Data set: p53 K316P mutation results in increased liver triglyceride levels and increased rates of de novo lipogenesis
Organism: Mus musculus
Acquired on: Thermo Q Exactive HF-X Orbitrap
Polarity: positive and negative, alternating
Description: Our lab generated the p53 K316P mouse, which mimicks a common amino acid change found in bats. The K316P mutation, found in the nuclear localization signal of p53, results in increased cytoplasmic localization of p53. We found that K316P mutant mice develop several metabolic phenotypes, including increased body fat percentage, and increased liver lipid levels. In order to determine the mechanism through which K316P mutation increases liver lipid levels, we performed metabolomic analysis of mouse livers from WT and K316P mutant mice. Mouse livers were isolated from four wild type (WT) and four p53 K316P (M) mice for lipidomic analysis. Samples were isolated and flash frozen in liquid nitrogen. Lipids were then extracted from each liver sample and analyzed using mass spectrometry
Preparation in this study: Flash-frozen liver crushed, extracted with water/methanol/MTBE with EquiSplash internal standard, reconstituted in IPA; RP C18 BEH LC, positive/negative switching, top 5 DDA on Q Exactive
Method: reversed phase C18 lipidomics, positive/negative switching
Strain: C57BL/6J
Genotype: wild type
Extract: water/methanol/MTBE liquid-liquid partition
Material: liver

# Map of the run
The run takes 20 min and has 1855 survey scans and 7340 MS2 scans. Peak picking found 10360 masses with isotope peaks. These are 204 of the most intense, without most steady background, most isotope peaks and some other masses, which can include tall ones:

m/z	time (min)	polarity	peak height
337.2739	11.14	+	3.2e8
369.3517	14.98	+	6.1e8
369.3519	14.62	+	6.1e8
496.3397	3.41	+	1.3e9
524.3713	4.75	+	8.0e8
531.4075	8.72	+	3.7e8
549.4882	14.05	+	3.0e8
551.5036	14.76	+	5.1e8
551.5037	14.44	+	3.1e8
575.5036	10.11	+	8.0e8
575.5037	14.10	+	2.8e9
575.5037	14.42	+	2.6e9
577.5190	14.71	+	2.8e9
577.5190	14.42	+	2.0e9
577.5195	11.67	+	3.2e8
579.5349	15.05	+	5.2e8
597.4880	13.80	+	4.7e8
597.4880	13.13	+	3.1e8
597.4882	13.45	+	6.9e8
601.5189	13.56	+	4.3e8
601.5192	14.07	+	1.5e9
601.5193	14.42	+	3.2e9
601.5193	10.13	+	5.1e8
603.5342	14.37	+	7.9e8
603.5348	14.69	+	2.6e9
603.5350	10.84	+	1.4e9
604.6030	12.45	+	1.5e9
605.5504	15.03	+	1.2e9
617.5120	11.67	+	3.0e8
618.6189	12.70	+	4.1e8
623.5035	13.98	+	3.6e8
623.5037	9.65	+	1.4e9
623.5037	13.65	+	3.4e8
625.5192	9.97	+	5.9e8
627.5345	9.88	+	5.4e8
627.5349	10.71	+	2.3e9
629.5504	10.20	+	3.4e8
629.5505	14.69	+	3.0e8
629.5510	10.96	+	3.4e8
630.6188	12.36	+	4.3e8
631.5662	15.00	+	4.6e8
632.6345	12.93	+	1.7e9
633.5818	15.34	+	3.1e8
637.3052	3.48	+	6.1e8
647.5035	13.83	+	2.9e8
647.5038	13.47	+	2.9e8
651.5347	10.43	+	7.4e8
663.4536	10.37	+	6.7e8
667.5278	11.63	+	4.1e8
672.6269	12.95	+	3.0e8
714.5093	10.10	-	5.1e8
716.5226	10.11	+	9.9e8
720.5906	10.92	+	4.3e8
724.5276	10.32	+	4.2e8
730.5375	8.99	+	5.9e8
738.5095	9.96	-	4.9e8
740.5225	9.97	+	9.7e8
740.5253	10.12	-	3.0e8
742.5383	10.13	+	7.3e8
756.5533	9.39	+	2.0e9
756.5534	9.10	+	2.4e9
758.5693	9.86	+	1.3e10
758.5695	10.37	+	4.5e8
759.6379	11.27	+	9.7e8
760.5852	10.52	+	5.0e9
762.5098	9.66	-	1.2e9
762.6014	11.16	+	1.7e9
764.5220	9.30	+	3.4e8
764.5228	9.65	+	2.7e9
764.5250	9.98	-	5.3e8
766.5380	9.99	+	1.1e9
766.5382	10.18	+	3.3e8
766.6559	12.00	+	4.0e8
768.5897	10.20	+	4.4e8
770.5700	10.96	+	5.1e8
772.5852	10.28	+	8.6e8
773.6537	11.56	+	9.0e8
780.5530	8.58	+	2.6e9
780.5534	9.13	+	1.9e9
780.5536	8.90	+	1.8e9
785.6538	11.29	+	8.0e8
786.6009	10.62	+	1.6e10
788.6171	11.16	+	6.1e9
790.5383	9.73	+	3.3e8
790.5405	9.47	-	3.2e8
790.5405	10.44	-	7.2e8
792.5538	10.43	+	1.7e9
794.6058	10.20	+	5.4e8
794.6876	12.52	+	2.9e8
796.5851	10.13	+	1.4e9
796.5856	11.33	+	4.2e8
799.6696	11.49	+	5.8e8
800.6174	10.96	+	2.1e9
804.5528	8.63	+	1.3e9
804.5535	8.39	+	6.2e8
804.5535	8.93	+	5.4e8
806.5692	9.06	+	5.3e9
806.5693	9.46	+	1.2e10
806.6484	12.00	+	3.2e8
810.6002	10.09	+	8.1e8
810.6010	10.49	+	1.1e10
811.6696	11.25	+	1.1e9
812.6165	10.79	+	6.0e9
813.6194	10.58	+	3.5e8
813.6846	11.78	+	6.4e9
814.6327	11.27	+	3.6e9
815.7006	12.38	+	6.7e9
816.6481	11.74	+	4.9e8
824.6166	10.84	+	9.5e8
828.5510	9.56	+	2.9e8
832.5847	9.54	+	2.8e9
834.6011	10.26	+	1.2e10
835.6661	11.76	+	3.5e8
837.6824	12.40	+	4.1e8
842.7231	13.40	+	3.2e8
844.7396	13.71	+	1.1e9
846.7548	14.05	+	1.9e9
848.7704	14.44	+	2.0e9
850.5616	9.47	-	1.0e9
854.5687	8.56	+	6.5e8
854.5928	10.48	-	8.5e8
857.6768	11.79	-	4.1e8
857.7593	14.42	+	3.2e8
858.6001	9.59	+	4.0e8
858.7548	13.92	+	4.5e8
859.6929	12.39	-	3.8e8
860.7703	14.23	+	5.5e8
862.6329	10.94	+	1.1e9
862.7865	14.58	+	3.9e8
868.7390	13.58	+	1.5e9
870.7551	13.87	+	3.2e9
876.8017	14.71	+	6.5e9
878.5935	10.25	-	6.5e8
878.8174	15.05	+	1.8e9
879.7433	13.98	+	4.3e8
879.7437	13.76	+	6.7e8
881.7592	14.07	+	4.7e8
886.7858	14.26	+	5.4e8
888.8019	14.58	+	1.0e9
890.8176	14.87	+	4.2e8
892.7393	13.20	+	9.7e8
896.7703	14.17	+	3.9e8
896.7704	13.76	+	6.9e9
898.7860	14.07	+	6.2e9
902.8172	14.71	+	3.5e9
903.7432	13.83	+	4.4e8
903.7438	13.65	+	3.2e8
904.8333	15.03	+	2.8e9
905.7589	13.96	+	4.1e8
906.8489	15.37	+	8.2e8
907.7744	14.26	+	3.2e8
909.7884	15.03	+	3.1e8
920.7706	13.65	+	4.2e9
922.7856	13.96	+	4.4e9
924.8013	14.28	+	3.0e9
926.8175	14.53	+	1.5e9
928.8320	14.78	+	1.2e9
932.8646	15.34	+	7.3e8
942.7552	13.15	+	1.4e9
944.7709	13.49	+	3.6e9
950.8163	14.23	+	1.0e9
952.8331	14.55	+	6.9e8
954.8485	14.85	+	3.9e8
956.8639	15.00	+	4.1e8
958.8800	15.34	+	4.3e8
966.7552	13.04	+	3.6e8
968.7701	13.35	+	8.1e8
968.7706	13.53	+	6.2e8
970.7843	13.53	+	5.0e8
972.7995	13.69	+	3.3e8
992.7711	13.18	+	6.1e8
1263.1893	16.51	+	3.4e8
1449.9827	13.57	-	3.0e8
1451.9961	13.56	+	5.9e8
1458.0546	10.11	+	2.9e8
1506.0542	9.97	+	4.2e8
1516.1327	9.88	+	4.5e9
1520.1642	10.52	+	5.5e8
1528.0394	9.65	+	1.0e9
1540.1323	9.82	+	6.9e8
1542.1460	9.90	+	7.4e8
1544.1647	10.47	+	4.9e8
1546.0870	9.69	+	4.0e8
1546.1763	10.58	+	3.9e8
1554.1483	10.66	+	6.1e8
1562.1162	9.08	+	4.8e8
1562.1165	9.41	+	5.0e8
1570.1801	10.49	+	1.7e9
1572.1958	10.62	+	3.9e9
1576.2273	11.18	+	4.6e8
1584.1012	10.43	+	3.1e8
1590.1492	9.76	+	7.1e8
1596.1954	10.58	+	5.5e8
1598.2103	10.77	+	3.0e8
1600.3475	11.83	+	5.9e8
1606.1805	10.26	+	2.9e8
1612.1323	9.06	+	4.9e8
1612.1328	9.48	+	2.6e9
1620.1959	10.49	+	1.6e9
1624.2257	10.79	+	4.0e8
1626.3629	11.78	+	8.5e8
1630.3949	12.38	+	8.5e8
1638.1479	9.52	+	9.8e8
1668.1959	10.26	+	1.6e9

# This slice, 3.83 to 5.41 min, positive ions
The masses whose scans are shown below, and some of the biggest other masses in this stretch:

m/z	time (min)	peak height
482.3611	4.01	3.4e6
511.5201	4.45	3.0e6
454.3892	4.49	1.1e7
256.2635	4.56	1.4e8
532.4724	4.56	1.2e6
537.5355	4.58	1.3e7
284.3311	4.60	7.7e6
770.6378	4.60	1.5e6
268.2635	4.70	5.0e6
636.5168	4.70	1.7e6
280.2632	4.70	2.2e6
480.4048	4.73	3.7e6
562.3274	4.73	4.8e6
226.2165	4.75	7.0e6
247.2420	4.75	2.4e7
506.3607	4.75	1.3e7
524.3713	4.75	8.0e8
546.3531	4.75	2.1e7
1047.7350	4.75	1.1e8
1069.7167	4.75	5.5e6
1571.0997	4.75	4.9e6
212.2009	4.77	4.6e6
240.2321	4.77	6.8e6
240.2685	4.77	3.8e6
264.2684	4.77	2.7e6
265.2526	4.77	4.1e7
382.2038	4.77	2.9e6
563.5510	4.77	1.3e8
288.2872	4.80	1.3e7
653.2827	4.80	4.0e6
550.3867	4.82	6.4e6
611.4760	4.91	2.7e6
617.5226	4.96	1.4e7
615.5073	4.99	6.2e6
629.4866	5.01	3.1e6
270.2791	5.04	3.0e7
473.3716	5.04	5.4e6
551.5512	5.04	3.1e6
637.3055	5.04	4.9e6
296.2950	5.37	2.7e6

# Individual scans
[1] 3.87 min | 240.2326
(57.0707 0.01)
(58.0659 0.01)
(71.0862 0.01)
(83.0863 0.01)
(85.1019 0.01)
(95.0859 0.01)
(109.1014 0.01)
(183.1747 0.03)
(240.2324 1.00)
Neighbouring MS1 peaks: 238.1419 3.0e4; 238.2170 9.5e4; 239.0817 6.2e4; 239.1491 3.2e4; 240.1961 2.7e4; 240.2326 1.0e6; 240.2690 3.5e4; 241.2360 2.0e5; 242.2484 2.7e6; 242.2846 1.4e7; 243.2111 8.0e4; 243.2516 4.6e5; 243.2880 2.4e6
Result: Composition C15H30NO+; not identified further. Confidence 1.00.
Peak formulas, by exact mass:
  57.0707 C4H9+
  58.0659 C3H8N+
  71.0862 C5H11+
  83.0863 C6H11+
  85.1019 C6H13+
  95.0859 C7H11+
  109.1014 C8H13+
  183.1747 C12H23O+ (C3H7N lost)
  240.2324 C15H30NO+ precursor

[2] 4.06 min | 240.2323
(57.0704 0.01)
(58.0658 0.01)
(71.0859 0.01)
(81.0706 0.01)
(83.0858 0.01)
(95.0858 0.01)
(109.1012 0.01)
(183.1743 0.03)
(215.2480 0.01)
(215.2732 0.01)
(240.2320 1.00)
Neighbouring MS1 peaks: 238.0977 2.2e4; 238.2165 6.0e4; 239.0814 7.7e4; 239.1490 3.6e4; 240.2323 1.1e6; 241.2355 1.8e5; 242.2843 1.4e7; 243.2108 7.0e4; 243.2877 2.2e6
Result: Composition C15H30NO+; not identified further. Confidence 1.00.
Peak formulas, by exact mass:
  57.0704 C4H9+
  58.0658 C3H8N+
  71.0859 C5H11+
  81.0706 C6H9+
  83.0858 C6H11+
  95.0858 C7H11+
  109.1012 C8H13+
  183.1743 C12H23O+ (C3H7N lost)
  240.2320 C15H30NO+ precursor
Chance of each structure:
  Lauric isopropanolamide, CCCCCCCCCCCC(=O)NCC(C)O as [M+H-H2O]+: 15%
  N-cyclopropyldodecanamide, CCCCCCCCCCCC(=O)NC1CC1 as [M+H]+: 4%
  N-(3-hydroxypropyl)dodecanamide, CCCCCCCCCCCC(=O)NCCCO as [M+H-H2O]+: 4%
  something else: 77%

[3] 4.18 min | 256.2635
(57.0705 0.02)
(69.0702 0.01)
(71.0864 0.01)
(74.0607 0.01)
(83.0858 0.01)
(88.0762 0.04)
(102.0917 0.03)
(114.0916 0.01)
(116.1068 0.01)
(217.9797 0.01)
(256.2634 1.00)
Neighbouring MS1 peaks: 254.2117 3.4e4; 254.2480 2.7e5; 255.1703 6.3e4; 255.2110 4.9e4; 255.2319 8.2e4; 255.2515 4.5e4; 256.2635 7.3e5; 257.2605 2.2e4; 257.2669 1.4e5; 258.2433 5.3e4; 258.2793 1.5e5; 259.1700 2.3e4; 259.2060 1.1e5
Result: Putatively Palmitamide (C16H33NO, [M+H]+): CCCCCCCCCCCCCCCC(N)=O Chain, branch and double-bond positions are not determined.
Peak formulas, by exact mass:
  57.0705 C4H9+
  69.0702 C5H9+
  71.0864 C5H11+
  74.0607 C3H8NO+
  83.0858 C6H11+
  88.0762 C4H10NO+
  102.0917 C5H12NO+
  116.1068 C6H14NO+
  256.2634 C16H34NO+ precursor

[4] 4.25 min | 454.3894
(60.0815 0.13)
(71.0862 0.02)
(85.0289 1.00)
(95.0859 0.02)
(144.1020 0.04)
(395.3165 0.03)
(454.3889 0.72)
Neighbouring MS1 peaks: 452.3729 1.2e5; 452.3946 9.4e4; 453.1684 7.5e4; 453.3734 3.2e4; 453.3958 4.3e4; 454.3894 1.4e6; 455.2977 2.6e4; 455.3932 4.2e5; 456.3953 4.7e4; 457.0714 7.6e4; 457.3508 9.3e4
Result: [M+H]+ of CAR 20:1, C27H51NO4 (rule-based lipid annotation). Double-bond position and branching are not determined.
Peak formulas, by exact mass:
  60.0815 C3H10N+
  85.0289 C4H5O2+
  454.3889 C27H52NO4+ precursor

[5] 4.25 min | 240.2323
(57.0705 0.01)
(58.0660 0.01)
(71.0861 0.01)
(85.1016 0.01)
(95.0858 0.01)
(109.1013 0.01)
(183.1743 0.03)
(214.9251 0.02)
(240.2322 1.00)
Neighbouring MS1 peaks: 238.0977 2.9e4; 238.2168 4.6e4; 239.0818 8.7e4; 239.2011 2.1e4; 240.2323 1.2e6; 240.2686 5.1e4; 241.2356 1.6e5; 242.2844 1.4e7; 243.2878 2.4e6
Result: Composition C15H30NO+; not identified further. Confidence 0.99.
Peak formulas, by exact mass:
  57.0705 C4H9+
  58.0660 C3H8N+
  71.0861 C5H11+
  85.1016 C6H13+
  95.0858 C7H11+
  109.1013 C8H13+
  183.1743 C12H23O+ (C3H7N lost)
  240.2322 C15H30NO+ precursor
Chance of each structure:
  Lauric isopropanolamide, CCCCCCCCCCCC(=O)NCC(C)O as [M+H-H2O]+: 7%
  N-cyclopropyldodecanamide, CCCCCCCCCCCC(=O)NC1CC1 as [M+H]+: 3%
  something else: 90%

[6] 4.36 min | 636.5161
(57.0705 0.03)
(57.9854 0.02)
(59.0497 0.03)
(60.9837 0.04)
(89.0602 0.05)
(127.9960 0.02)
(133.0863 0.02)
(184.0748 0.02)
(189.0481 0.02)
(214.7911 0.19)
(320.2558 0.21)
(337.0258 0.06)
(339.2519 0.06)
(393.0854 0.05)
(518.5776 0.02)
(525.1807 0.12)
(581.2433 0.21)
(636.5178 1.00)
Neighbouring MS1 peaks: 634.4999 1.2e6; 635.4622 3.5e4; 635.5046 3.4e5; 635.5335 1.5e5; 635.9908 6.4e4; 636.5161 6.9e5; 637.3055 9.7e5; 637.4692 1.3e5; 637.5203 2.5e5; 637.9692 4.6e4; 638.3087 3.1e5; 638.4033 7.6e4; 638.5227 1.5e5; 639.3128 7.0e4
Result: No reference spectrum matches. No confident formula. Small ions: 133.0863 C6H13O3+, 89.0602 C4H9O2+, 59.0497 C3H7O+, 57.0705 C4H9+. Often a marker: 89.0602 (polyethylene glycol unit); isomers are possible.

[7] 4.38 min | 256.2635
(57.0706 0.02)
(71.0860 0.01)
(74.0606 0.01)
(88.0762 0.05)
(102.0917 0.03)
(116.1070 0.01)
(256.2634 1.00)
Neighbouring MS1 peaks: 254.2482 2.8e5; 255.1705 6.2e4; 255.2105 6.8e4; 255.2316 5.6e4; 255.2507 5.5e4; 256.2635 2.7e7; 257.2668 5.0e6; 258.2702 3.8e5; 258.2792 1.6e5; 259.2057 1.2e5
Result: [M+H]+ of Palmitamide (C16H33NO); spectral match. CCCCCCCCCCCCCCCC(N)=O In shorthand, FA 16:0 amide. The spectrum does not place double bonds or branches.
Peak formulas, by exact mass:
  57.0706 C4H9+
  71.0860 C5H11+
  74.0606 C3H8NO+
  88.0762 C4H10NO+
  102.0917 C5H12NO+
  116.1070 C6H14NO+
  256.2634 C16H34NO+ precursor

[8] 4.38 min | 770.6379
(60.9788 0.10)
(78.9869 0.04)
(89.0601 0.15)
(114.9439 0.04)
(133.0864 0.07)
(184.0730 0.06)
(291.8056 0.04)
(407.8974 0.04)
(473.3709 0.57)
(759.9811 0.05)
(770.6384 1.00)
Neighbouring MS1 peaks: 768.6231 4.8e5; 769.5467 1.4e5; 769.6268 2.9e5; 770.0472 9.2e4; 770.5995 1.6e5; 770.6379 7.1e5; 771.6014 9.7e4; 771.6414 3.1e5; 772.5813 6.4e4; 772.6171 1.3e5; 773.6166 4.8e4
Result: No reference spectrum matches. No confident formula. Small ions: 133.0864 C6H13O3+, 89.0601 C4H9O2+. Often a marker: 89.0601 (polyethylene glycol unit); isomers are possible.

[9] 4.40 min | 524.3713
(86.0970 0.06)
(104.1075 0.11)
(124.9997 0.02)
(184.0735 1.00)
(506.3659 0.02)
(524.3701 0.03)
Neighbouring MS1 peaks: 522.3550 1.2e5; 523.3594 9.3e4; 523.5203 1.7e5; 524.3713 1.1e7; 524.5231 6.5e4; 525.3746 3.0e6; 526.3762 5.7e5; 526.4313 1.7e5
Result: Level 3: LPC 18:0 | C26H54NO7P | [M+H]+. Branching and the place of the chain on the backbone are not determined.
Peak formulas, by exact mass:
  86.0970 C5H12N+
  104.1075 C5H14NO+
  184.0735 C5H15NO4P+
  524.3701 C26H55NO7P+ precursor

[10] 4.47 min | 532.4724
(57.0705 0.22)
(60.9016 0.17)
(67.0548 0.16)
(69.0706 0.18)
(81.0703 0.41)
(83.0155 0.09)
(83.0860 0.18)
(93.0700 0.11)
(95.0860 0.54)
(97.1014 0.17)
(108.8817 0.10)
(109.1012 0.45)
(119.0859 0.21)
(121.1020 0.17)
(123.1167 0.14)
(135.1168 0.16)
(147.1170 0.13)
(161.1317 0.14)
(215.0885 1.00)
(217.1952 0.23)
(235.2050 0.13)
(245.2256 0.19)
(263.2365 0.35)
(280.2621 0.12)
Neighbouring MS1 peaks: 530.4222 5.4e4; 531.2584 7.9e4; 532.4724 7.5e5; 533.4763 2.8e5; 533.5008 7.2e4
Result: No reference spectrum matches. No confident formula. Small ions: 147.1170 C11H15+, 135.1168 C10H15+, 123.1167 C9H15+, 121.1020 C9H13+, 119.0859 C9H11+, 109.1012 C8H13+, 97.1014 C7H13+, 95.0860 C7H11+, 93.0700 C7H9+, 83.0860 C6H11+, 81.0703 C6H9+, 69.0706 C5H9+, 67.0548 C5H7+, 57.0705 C4H9+.

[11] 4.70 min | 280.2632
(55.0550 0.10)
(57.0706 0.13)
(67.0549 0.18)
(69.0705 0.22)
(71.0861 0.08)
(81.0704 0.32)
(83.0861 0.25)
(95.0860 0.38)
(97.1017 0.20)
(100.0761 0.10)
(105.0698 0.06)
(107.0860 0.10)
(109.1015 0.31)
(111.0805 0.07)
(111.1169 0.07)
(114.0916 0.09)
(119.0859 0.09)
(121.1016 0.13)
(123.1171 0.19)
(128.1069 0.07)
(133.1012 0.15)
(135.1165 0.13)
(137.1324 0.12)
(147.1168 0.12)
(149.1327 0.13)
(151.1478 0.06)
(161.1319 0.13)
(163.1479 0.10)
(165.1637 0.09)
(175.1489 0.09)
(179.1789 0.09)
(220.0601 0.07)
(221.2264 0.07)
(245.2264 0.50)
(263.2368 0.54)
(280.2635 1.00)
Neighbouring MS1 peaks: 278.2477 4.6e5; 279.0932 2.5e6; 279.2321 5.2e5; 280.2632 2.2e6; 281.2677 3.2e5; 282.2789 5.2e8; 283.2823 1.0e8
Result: Composition C18H34NO+; not identified further. May be an in-source fragment. Confidence 1.00.
Peak formulas, by exact mass:
  55.0550 C4H7+
  57.0706 C4H9+
  67.0549 C5H7+
  69.0705 C5H9+
  71.0861 C5H11+
  81.0704 C6H9+
  83.0861 C6H11+
  95.0860 C7H11+
  97.1017 C7H13+
  100.0761 C5H10NO+
  105.0698 C8H9+
  107.0860 C8H11+
  109.1015 C8H13+
  111.0805 C7H11O+
  111.1169 C8H15+
  114.0916 C6H12NO+
  119.0859 C9H11+
  121.1016 C9H13+
  123.1171 C9H15+
  128.1069 C7H14NO+
  133.1012 C10H13+
  135.1165 C10H15+
  137.1324 C10H17+
  147.1168 C11H15+
  149.1327 C11H17+
  151.1478 C11H19+
  163.1479 C12H19+
  165.1637 C12H21+
  221.2264 C16H29+ (C2H5NO lost)
  245.2264 C18H29+ (H2O + NH3 lost)
  280.2635 C18H34NO+ precursor

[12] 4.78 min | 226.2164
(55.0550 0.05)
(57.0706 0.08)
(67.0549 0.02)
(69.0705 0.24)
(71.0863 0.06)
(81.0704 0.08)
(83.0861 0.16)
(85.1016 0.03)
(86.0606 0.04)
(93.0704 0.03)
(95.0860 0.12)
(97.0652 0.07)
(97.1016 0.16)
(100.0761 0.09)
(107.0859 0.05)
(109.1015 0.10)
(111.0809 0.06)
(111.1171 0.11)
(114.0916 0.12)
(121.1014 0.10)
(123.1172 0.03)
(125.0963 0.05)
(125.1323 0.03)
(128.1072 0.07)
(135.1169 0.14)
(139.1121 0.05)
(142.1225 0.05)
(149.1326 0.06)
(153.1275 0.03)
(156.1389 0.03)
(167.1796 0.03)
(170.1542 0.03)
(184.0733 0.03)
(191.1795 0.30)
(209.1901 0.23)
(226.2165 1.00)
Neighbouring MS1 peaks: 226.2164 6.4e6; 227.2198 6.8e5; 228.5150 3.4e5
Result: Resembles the [M+H]+ spectrum of FA 18:1 amide (m/z 282.2791); the precursor differs by -C4H8. So [M+H]+ of C14H27NO. Suggests C4H8 fewer (shorter chain).
Peak formulas, by exact mass:
  55.0550 C4H7+
  57.0706 C4H9+
  67.0549 C5H7+
  69.0705 C5H9+
  71.0863 C5H11+
  81.0704 C6H9+
  83.0861 C6H11+
  85.1016 C6H13+
  86.0606 C4H8NO+
  93.0704 C7H9+
  95.0860 C7H11+
  97.0652 C6H9O+
  97.1016 C7H13+
  100.0761 C5H10NO+
  107.0859 C8H11+
  109.1015 C8H13+
  111.0809 C7H11O+
  111.1171 C8H15+
  114.0916 C6H12NO+
  121.1014 C9H13+
  123.1172 C9H15+
  125.0963 C8H13O+
  125.1323 C9H17+
  128.1072 C7H14NO+ (C7H14 lost)
  139.1121 C9H15O+ (C5H13N lost)
  142.1225 C8H16NO+ (C6H12 lost)
  149.1326 C11H17+
  153.1275 C10H17O+ (C4H11N lost)
  156.1389 C9H18NO+ (C5H10 lost)
  191.1795 C14H23+ (H2O + NH3 lost)
  209.1901 C14H25O+ (NH3 lost)
  226.2165 C14H28NO+ precursor

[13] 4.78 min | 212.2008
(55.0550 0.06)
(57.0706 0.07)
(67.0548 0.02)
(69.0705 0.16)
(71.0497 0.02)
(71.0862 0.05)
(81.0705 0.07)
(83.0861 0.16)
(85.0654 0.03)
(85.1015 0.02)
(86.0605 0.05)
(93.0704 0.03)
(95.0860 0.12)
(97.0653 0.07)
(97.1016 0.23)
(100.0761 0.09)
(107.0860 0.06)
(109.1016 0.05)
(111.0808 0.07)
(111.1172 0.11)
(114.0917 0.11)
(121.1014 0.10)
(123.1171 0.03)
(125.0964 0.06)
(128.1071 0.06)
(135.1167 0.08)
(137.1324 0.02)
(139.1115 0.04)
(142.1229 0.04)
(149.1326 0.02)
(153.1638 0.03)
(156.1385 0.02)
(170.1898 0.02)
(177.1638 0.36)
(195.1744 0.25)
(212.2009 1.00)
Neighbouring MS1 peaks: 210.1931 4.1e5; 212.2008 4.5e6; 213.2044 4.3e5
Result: Composition C13H26NO+; not identified further. Confidence 1.00.
Peak formulas, by exact mass:
  55.0550 C4H7+
  57.0706 C4H9+
  67.0548 C5H7+
  69.0705 C5H9+
  71.0497 C4H7O+
  71.0862 C5H11+
  81.0705 C6H9+
  83.0861 C6H11+
  85.0654 C5H9O+
  85.1015 C6H13+
  86.0605 C4H8NO+
  93.0704 C7H9+
  95.0860 C7H11+
  97.0653 C6H9O+
  97.1016 C7H13+
  100.0761 C5H10NO+
  107.0860 C8H11+
  109.1016 C8H13+
  111.0808 C7H11O+
  111.1172 C8H15+
  114.0917 C6H12NO+ (C7H14 lost)
  123.1171 C9H15+ (C4H11NO lost)
  125.0964 C8H13O+ (C5H13N lost)
  128.1071 C7H14NO+ (C6H12 lost)
  135.1167 C10H15+
  137.1324 C10H17+ (C3H9NO lost)
  139.1115 C9H15O+ (C4H11N lost)
  142.1229 C8H16NO+ (C5H10 lost)
  149.1326 C11H17+
  153.1638 C11H21+ (C2H5NO lost)
  156.1385 C9H18NO+ (C4H8 lost)
  177.1638 C13H21+ (H2O + NH3 lost)
  195.1744 C13H23O+ (NH3 lost)
  212.2009 C13H26NO+ precursor

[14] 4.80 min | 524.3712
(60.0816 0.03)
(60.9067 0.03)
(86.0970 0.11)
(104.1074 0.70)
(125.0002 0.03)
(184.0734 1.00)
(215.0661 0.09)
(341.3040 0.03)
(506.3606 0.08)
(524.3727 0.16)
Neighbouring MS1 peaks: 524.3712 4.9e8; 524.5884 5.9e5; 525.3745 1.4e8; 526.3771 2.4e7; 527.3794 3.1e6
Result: Fragments are those of a lysophosphatidylcholine. Mass fits LPC 18:0, C26H54NO7P, as [M+H]+. The spectrum gives chain length, not branching or attachment site.
Peak formulas, by exact mass:
  86.0970 C5H12N+
  104.1074 C5H14NO+
  184.0734 C5H15NO4P+
  506.3606 C26H53NO6P+ (H2O lost)
  524.3727 C26H55NO7P+ precursor

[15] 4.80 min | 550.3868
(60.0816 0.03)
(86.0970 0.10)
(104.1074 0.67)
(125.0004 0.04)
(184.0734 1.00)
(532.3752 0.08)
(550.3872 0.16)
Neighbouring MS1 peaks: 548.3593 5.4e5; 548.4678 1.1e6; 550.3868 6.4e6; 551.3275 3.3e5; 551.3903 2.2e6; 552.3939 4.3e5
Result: Level 3: LPC 20:1 | C28H56NO7P | [M+H]+. Double-bond position and branching are not determined.
Peak formulas, by exact mass:
  86.0970 C5H12N+
  104.1074 C5H14NO+
  184.0734 C5H15NO4P+
  550.3872 C28H57NO7P+ precursor

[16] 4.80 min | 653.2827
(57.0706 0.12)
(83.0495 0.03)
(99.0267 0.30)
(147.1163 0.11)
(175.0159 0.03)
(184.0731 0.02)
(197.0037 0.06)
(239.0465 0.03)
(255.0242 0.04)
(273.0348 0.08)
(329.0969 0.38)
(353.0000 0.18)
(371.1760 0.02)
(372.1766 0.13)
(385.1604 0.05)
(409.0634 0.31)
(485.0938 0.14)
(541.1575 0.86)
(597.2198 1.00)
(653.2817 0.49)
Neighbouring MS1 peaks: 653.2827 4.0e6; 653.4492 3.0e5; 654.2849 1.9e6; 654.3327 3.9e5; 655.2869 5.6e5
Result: Best formula C34H41FN4O6S as [M+H]+; not identified further.
Peak formulas, by exact mass:
  57.0706 C4H9+
  99.0267 C5H7S+
  409.0634 C16H14FN4O6S+
  485.0938 C22H18FN4O6S+
  541.1575 C26H26FN4O6S+
  597.2198 C30H34FN4O6S+ (C4H8 lost)
  653.2817 C34H42FN4O6S+ precursor

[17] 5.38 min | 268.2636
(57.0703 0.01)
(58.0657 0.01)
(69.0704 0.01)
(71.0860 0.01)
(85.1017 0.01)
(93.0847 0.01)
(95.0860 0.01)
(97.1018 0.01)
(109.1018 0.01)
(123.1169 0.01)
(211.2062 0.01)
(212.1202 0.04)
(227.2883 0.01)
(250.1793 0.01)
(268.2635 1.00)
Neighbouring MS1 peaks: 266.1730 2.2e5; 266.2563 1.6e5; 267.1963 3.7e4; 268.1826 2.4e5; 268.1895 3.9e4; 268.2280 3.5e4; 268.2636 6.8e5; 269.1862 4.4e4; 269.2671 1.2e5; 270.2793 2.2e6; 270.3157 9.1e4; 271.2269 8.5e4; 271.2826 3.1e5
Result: Composition C17H34NO+; not identified further. Confidence 1.00.
Peak formulas, by exact mass:
  57.0703 C4H9+
  58.0657 C3H8N+
  69.0704 C5H9+
  71.0860 C5H11+
  85.1017 C6H13+
  95.0860 C7H11+
  97.1018 C7H13+
  109.1018 C8H13+
  123.1169 C9H15+
  211.2062 C14H27O+ (C3H7N lost)
  268.2635 C17H34NO+ precursor

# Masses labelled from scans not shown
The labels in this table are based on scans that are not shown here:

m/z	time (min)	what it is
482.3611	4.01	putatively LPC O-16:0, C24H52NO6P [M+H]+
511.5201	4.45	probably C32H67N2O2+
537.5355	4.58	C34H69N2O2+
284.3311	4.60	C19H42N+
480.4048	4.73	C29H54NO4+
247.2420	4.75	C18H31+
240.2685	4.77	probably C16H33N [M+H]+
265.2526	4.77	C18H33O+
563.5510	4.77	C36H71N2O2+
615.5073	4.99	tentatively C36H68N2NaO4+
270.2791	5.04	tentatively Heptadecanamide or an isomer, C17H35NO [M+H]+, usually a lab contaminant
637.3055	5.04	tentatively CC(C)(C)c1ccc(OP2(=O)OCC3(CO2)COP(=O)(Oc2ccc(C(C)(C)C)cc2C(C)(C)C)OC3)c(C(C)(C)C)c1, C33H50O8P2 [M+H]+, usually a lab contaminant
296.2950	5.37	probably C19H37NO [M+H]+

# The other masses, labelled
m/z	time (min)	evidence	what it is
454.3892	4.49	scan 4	CAR 20:1, C27H51NO4 [M+H]+
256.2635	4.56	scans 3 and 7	putatively Palmitamide or an isomer, C16H33NO [M+H]+, usually a lab contaminant
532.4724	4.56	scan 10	unassigned
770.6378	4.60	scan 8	unassigned
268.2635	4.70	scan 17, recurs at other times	C17H34NO+ (perhaps background, or a peak's tail)
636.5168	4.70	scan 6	unassigned
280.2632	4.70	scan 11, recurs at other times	C18H34NO+ (perhaps background, or a peak's tail)
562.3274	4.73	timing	probably [M+K]+ of the molecule that gives 524.3713 (LPC 18:0)
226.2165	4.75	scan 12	probably C14H27NO [M+H]+
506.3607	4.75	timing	probably [M+H-H2O]+ of the molecule that gives 524.3713 (LPC 18:0)
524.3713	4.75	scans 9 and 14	LPC 18:0, C26H54NO7P [M+H]+
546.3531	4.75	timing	probably [M+Na]+ of the molecule that gives 524.3713 (LPC 18:0)
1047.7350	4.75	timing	probably [2M+H]+ of the molecule that gives 524.3713 (LPC 18:0)
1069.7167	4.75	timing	probably [2M+Na]+ of the molecule that gives 524.3713 (LPC 18:0)
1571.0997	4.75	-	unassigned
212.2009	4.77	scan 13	C13H26NO+
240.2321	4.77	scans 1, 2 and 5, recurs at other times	C15H30NO+ (perhaps background, or a peak's tail)
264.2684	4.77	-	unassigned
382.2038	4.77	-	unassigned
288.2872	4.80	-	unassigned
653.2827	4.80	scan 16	probably C34H41FN4O6S [M+H]+
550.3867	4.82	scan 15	LPC 20:1, C28H56NO7P [M+H]+
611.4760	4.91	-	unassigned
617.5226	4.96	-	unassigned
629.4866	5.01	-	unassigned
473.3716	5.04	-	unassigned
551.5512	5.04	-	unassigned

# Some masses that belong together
- At 4.75 min, 6 masses probably come from one molecule, LPC 18:0 (C26H54NO7P): 524.3713 [M+H]+, 546.3531 [M+Na]+, 562.3274 [M+K]+, 506.3607 [M+H-H2O]+, 1047.7350 [2M+H]+ and 1069.7167 [2M+Na]+.